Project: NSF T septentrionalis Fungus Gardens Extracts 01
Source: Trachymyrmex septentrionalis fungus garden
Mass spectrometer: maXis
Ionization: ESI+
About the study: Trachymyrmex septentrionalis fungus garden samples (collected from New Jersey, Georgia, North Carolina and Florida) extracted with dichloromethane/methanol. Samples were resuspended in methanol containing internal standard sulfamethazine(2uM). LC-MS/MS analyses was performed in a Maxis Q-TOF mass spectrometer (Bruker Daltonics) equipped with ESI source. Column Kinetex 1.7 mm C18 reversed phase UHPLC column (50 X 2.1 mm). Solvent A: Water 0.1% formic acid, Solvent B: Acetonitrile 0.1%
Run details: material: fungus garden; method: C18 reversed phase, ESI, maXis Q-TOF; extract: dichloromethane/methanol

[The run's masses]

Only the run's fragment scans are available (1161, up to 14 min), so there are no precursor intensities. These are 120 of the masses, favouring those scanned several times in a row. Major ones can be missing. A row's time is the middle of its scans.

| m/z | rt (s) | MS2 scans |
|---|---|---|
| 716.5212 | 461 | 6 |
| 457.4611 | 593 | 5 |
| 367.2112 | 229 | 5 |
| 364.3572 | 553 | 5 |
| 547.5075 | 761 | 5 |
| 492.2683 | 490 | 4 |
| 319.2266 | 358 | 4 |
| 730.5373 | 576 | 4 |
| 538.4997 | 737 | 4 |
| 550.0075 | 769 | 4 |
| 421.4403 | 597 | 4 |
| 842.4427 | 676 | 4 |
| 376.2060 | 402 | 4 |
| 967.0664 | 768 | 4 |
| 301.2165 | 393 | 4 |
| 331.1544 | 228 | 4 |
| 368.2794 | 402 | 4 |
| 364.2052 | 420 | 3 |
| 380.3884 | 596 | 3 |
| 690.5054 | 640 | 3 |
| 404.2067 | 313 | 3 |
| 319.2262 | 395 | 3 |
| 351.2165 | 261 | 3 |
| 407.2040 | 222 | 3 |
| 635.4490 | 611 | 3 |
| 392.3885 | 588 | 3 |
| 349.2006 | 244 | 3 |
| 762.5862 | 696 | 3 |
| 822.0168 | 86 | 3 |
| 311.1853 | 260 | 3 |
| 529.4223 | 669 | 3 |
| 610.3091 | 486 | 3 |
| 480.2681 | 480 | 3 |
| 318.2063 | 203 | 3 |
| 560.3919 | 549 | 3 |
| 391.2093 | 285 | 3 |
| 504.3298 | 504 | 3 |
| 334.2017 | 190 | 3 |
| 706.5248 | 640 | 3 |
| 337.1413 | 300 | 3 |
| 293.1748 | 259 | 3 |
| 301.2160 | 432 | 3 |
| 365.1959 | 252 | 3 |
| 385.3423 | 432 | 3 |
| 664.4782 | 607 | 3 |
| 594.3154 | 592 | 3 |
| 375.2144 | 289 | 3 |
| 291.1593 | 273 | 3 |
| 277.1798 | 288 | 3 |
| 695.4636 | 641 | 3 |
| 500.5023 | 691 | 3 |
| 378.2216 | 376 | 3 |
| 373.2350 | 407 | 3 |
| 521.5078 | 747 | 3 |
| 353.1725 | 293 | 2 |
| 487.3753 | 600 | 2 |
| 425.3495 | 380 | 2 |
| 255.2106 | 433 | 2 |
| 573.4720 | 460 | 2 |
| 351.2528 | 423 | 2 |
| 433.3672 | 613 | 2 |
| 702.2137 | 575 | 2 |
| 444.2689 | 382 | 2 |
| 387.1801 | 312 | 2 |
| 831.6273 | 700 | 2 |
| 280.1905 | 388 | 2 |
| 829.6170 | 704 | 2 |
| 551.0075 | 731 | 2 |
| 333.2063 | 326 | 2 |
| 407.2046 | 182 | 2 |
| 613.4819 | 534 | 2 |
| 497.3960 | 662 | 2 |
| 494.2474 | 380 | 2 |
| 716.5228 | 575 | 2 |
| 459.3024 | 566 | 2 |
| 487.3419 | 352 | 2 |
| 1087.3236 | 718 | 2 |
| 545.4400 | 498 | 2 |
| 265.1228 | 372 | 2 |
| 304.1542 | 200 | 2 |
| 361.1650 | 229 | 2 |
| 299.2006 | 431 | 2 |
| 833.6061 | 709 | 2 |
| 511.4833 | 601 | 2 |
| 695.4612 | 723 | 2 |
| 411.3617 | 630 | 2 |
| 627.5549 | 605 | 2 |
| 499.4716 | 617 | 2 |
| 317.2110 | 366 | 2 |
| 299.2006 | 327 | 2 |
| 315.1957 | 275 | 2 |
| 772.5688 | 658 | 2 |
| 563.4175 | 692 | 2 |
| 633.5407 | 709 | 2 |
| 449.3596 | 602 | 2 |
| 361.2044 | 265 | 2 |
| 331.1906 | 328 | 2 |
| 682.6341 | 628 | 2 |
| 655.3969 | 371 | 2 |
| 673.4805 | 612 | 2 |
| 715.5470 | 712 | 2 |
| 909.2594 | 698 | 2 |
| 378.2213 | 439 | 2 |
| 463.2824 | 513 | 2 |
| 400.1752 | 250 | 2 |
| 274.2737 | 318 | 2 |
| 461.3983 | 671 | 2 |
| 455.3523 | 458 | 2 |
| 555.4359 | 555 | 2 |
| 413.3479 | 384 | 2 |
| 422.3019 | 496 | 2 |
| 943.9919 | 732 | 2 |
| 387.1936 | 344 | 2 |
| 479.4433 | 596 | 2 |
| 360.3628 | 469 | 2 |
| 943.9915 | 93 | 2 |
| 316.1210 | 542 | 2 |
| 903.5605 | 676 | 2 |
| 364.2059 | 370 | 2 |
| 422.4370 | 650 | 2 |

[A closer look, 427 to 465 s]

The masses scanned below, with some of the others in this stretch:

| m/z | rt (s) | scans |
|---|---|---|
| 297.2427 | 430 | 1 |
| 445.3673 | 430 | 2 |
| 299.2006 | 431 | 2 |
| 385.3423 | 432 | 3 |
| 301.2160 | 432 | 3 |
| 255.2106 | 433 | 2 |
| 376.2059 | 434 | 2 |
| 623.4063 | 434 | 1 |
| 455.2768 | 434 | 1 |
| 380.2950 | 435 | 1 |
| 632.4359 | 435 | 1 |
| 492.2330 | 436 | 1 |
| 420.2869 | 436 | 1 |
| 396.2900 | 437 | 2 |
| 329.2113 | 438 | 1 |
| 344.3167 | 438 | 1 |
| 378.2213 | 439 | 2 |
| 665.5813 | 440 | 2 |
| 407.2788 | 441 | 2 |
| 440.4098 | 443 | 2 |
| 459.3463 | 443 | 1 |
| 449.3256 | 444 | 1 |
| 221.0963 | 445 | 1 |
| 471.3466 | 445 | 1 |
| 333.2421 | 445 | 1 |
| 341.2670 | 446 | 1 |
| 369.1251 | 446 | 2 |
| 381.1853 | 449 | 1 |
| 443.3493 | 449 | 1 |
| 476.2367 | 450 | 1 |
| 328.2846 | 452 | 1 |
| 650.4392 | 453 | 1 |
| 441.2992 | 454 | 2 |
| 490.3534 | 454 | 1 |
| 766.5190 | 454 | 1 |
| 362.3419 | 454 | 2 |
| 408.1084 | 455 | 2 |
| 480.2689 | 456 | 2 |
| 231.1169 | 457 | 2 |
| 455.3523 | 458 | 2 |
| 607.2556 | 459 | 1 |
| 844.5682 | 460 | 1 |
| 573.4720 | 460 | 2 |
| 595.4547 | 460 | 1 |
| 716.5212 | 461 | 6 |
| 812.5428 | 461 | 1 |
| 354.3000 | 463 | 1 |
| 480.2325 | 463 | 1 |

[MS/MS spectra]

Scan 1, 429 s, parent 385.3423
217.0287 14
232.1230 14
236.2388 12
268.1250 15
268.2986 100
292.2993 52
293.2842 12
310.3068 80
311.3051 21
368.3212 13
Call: Composition C22H45N2O3+; not identified further.
Peaks: 268.2986 C18H38N+ (loss of C4H7NO3) | 292.2993 C20H38N+ (loss of C2H7NO3) | 293.2842 C20H37O+ (loss of C2H8N2O2) | 311.3051 C19H39N2O+ (loss of C3H6O2)

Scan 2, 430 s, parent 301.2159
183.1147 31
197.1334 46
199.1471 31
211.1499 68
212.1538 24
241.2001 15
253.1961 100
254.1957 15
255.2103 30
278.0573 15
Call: Composition C20H29O2+; not identified further.

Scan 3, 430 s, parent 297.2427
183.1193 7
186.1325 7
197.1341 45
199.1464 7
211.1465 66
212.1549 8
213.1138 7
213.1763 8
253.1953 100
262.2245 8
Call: Tentative composition C18H33O3+. This scan alone may not settle the call. Some main peaks are unassigned, so the spectrum may be mixed.

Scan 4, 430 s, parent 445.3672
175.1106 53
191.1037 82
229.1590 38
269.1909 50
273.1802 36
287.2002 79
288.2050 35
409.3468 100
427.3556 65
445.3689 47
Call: Composition C29H49O3+; not identified further. This scan alone may not settle the call.

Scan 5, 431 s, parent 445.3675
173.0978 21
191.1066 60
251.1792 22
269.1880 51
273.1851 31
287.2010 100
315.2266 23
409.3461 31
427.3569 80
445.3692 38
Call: Tentative composition C29H49O3+. This scan alone may not settle the call.
Possible structures for C29H48O3 [M+H]+ (probability): 23-methylergosta-7, 22-diene-3beta, 5alpha, 6beta-triol, CC(=CC(C)C1CCC2C3=CC(O)C4(O)CC(O)CCC4(C)C3CCC21C)C(C)C(C)C (0.06) | Schleicherastatin 5, CCC(CC(O)C(C)C1CCC2C3C(=O)C=C4CC(O)CCC4(C)C3CCC12C)C(C)C (0.04) | 24-ethylcholesta-7,22E-diene-3beta,5alpha,6beta-triol, CCC(C=CC(C)C1CCC2C3=CC(O)C4(O)CC(O)CCC4(C)C3CCC21C)C(C)C (0.03) | none of these (0.87)
Peaks: 191.1066 C12H15O2+ | 273.1851 C18H25O2+ (loss of C11H24O) | 287.2010 C19H27O2+ (loss of C10H22O) | 409.3461 C29H45O+ (loss of 2 H2O) | 427.3569 C29H47O2+ (loss of H2O) | 445.3692 precursor

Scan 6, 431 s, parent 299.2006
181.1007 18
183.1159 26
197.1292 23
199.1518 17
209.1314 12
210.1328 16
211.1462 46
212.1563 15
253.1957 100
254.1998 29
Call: Composition C20H27O2+; not identified further.

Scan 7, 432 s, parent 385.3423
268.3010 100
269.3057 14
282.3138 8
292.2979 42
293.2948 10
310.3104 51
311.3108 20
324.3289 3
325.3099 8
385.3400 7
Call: Tentative composition C22H45N2O3+. This scan alone may not settle the call.

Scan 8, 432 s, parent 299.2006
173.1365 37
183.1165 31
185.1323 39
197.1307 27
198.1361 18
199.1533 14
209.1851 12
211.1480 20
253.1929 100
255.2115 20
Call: Composition C20H27O2+; not identified further.

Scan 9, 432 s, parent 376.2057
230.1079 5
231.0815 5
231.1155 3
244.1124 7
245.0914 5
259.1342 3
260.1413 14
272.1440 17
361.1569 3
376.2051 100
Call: Tentative composition C28H26N+.

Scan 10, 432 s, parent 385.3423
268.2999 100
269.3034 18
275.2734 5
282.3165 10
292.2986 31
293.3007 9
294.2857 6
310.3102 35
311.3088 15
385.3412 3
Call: Likely formula C22H44N2O3 ([M+H]+, ion C22H45N2O3+).
Peaks: 268.2999 C18H38N+ (loss of C4H7NO3) | 275.2734 C20H35+ | 282.3165 C19H40N+ (loss of C3H5NO3) | 292.2986 C20H38N+ (loss of C2H7NO3) | 310.3102 C20H40NO+ (loss of C2H5NO2) | 385.3412 precursor

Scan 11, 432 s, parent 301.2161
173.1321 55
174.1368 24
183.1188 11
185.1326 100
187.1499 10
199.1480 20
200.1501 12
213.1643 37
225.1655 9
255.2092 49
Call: Composition C20H29O2+; not identified further. This scan alone may not settle the call.
Possible structures for C20H28O2 [M+H]+ (probability): dehydroabietic acid, CC(C)c1ccc2c(c1)CCC1C(C)(C(=O)O)CCCC21C (0.09) | CC(C)c1ccc2c(c1)CCC1C(C)(OC=O)CCCC21C (0.05) | C=C1CC2C1CC=C1C2CCC2C(C)(C(=O)O)CCCC12C (0.03) | none of these (0.83)
Peaks: 173.1321 C13H17+ (loss of C7H12O2) | 185.1326 C14H17+ (loss of C6H12O2) | 199.1480 C15H19+ (loss of C5H10O2) | 213.1643 C16H21+ (loss of C4H8O2)

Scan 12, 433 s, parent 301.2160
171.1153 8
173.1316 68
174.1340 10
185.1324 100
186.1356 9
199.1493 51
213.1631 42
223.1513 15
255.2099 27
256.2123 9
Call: Composition C20H29O2+; not identified further. This scan alone may not settle the call.
Possible structures for C20H28O2 [M+H]+ (probability): dehydroabietic acid, CC(C)c1ccc2c(c1)CCC1C(C)(C(=O)O)CCCC21C (0.09) | CC(C)c1ccc2c(c1)CCC1C(C)(OC=O)CCCC21C (0.05) | C=C1CC2C1CC=C1C2CCC2C(C)(C(=O)O)CCCC12C (0.03) | none of these (0.83)
Peaks: 173.1316 C13H17+ (loss of C7H12O2) | 185.1324 C14H17+ (loss of C6H12O2) | 213.1631 C16H21+ (loss of C4H8O2) | 255.2099 C19H27+ (loss of CH2O2)

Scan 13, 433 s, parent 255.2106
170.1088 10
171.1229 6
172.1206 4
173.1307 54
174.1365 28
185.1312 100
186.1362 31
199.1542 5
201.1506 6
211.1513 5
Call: Tentative composition C19H27+. Possibly formed in the source. Some main peaks are unassigned, so the spectrum may be mixed.

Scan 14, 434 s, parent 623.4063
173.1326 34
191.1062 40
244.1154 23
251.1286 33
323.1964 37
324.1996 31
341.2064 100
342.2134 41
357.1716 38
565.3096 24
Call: Composition C40H56NaO4+; not identified further. This scan alone may not settle the call.

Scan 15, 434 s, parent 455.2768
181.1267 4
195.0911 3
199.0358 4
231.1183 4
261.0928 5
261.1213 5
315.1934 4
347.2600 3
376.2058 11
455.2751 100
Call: Tentative composition C26H40NaO5+. This ion alone may not settle the call.

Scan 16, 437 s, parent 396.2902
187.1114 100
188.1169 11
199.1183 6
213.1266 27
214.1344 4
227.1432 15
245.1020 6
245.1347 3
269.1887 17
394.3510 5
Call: Tentative composition C26H38NO2+. This scan alone may not settle the call.
Peaks: 187.1114 C13H15O+ | 213.1266 C15H17O+ (loss of C11H21NO) | 227.1432 C16H19O+ (loss of C10H19NO) | 269.1887 C19H25O+ (loss of C7H13NO)

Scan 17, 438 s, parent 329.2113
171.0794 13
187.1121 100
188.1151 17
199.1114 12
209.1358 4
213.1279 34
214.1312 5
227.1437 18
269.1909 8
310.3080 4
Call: Tentatively methyl 7-oxodehydroabietate, COC(=O)C1(C)CCCC2(C)c3ccc(C(C)C)cc3C(=O)CC12 (C21H28O3, [M+H]+). Class: Prenol lipids.
Possible structures for C21H28O3 [M+H]+ (probability): methyl 7-oxodehydroabietate, COC(=O)C1(C)CCCC2(C)c3ccc(C(C)C)cc3C(=O)CC12 (0.53) | Cc1c(C(C)C)ccc2c1C(=O)CC1C(C)(C(=O)O)CCCC21C (0.04) | none of these (0.43)
Peaks: 171.0794 C12H11O+ (loss of C9H18O2) | 187.1121 C13H15O+ (loss of C8H14O2) | 199.1114 C14H15O+ (loss of C7H14O2) | 213.1279 C15H17O+ (loss of C6H12O2) | 227.1437 C16H19O+ (loss of C5H10O2) | 269.1909 C19H25O+ (loss of C2H4O2)

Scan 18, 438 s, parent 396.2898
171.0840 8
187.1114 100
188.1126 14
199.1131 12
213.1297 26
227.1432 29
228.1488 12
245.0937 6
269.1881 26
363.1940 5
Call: Tentative composition C26H38NO2+. This scan alone may not settle the call.
Peaks: 187.1114 C13H15O+ | 227.1432 C16H19O+ (loss of C10H19NO)

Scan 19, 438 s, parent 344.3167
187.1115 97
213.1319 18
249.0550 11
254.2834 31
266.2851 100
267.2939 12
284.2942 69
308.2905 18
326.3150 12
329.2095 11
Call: A weak lead: Cer 20:0;O2, C20H41NO3, [M+H]+.

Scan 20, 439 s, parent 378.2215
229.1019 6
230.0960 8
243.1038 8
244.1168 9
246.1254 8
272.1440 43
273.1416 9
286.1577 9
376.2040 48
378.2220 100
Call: Likely formula C28H27N ([M+H]+, ion C28H28N+).

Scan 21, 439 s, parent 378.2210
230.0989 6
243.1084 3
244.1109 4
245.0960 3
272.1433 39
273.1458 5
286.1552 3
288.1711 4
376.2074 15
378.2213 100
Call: Likely formula C28H27N ([M+H]+, ion C28H28N+). This scan alone may not settle the call.
Possible structures for C28H27N [M+H]+ (probability): CC1C=CC=C(C(C)C2=Cc3c(n(-c4ccccc4)c4ccccc34)CC2)C=C1 (0.11) | 2,3-bis[(E)-2-(2,4-dimethylphenyl)ethenyl]-1H-indole, Cc1ccc(C=Cc2[nH]c3ccccc3c2C=Cc2ccc(C)cc2C)c(C)c1 (0.03) | Cc1ccc(N(c2ccc(-c3ccccc3)cc2)c2ccc(C)c(C)c2)cc1C (0.03) | none of these (0.83)
Peaks: 244.1109 C18H14N+ (loss of C10H14) | 272.1433 C20H18N+ (loss of C8H10) | 378.2213 precursor

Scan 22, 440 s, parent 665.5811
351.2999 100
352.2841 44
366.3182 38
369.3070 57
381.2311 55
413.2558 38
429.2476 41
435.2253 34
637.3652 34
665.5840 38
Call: Tentative composition C40H77N2O5+. This scan alone may not settle the call. Some main peaks are unassigned, so the spectrum may be mixed.

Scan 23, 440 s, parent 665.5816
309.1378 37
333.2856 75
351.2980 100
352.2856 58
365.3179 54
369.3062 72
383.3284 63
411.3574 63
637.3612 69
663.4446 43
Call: Composition C40H77N2O5+; not identified further. This scan alone may not settle the call.

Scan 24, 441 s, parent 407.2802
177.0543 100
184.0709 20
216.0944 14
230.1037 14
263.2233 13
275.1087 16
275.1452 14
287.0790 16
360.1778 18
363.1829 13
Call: Ranked ion formulas (unconfirmed): C24H39O5+, score 0.08.

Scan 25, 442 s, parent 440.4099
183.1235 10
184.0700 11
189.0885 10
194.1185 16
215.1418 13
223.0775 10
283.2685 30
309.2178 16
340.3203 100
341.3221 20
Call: Tentative composition C27H54NO3+.

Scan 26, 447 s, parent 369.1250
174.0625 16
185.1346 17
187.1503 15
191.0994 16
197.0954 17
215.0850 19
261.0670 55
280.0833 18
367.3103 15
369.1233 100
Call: Composition C21H22O4P+; not identified further. This scan alone may not settle the call.

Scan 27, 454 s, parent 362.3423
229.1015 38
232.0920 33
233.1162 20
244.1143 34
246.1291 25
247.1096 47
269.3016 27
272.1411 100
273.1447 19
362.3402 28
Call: Tentative composition C24H44NO+. This scan alone may not settle the call. Some main peaks are unassigned, so the spectrum may be mixed.

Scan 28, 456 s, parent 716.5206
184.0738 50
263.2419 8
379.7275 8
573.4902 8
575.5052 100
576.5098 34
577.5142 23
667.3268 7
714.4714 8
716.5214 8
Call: Composition C39H75NO8P+; not identified further. Class: Glycerophospholipids.
Peaks: 184.0738 C5H15NO4P+ | 575.5052 C37H67O4+ (loss of C2H8NO4P) | 716.5214 precursor

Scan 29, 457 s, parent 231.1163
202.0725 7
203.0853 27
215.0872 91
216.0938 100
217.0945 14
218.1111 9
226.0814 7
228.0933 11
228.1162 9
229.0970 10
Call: Tentative composition C18H15+. Possibly formed in the source.
Peaks: 203.0853 C16H11+ (loss of C2H4) | 216.0938 C17H12+•

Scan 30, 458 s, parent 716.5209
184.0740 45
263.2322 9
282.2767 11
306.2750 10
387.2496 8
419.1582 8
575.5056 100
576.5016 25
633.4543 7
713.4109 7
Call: Composition C39H75NO8P+; not identified further.
Peaks: 184.0740 C5H15NO4P+ | 387.2496 C17H40O7P+ | 575.5056 C37H67O4+ (loss of C2H8NO4P)

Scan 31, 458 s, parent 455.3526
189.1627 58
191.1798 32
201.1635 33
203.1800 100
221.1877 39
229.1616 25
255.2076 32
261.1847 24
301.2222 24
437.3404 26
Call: Composition C30H47O3+; not identified further. Some main peaks are unassigned, so the spectrum may be mixed.

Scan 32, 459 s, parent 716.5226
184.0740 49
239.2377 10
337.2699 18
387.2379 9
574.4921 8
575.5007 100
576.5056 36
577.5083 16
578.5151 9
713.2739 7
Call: Composition C39H75NO8P+; not identified further.
Peaks: 184.0740 C5H15NO4P+ | 239.2377 C16H31O+ | 575.5007 C37H67O4+ (loss of C2H8NO4P) | 578.5151 C36H68NO4+ (loss of C3H7O4P)

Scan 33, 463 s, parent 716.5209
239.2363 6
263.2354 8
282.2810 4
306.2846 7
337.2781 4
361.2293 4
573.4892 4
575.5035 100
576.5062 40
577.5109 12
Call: Lipid: PE 34:2 (C39H74NO8P, [M+H]+). Sum composition; the individual chains are not resolved.
Peaks: 239.2363 C16H31O+ | 573.4892 C37H65O4+ | 575.5035 C37H67O4+ (loss of C2H8NO4P)

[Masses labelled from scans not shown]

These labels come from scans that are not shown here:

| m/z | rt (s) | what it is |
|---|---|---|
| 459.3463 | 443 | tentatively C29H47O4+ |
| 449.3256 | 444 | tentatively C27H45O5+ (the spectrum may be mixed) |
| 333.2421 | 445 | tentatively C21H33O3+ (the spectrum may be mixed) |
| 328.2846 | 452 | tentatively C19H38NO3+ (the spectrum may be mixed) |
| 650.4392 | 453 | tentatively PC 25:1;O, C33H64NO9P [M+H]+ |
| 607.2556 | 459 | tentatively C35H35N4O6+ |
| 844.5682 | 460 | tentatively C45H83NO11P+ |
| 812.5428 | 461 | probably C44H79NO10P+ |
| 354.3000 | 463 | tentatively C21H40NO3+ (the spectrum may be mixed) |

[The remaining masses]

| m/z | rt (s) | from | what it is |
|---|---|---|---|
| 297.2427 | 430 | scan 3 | tentatively C18H33O3+ (the spectrum may be mixed) |
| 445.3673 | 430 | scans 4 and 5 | probably C29H49O3+ |
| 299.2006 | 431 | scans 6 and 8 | probably C20H27O2+ |
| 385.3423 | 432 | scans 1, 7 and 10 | probably C22H44N2O3 [M+H]+ |
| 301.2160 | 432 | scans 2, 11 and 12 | probably C20H29O2+ |
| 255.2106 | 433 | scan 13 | tentatively C19H27+ (the spectrum may be mixed) |
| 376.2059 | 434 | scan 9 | tentatively C28H26N+ |
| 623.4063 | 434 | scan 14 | probably C40H56NaO4+ |
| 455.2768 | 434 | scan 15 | tentatively C26H40NaO5+ |
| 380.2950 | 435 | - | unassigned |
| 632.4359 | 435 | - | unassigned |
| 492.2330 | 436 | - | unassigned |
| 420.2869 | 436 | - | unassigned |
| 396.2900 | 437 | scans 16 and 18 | tentatively C26H38NO2+ |
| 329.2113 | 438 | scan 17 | tentatively methyl 7-oxodehydroabietate, C21H28O3 [M+H]+ |
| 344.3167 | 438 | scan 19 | tentatively Cer 20:0;O2, C20H41NO3 [M+H]+ |
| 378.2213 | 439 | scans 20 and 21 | probably C28H27N [M+H]+ |
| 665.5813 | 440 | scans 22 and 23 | tentatively C40H77N2O5+ (the spectrum may be mixed) |
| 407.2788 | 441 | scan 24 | unassigned |
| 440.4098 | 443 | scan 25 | tentatively C27H54NO3+ |
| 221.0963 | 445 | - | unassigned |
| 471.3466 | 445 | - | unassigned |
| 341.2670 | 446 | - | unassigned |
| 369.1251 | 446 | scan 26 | probably C21H22O4P+ |
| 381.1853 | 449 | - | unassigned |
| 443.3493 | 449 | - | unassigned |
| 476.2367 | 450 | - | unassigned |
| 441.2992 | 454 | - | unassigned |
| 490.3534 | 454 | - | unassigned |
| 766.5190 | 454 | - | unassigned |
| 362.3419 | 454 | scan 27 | tentatively C24H44NO+ (the spectrum may be mixed) |
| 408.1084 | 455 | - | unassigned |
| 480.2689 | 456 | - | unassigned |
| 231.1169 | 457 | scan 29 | tentatively C18H15+ |
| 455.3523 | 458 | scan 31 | probably C30H47O3+ (the spectrum may be mixed) |
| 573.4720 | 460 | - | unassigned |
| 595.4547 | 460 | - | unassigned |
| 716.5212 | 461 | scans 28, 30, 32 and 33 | PE 34:2, C39H74NO8P [M+H]+ |
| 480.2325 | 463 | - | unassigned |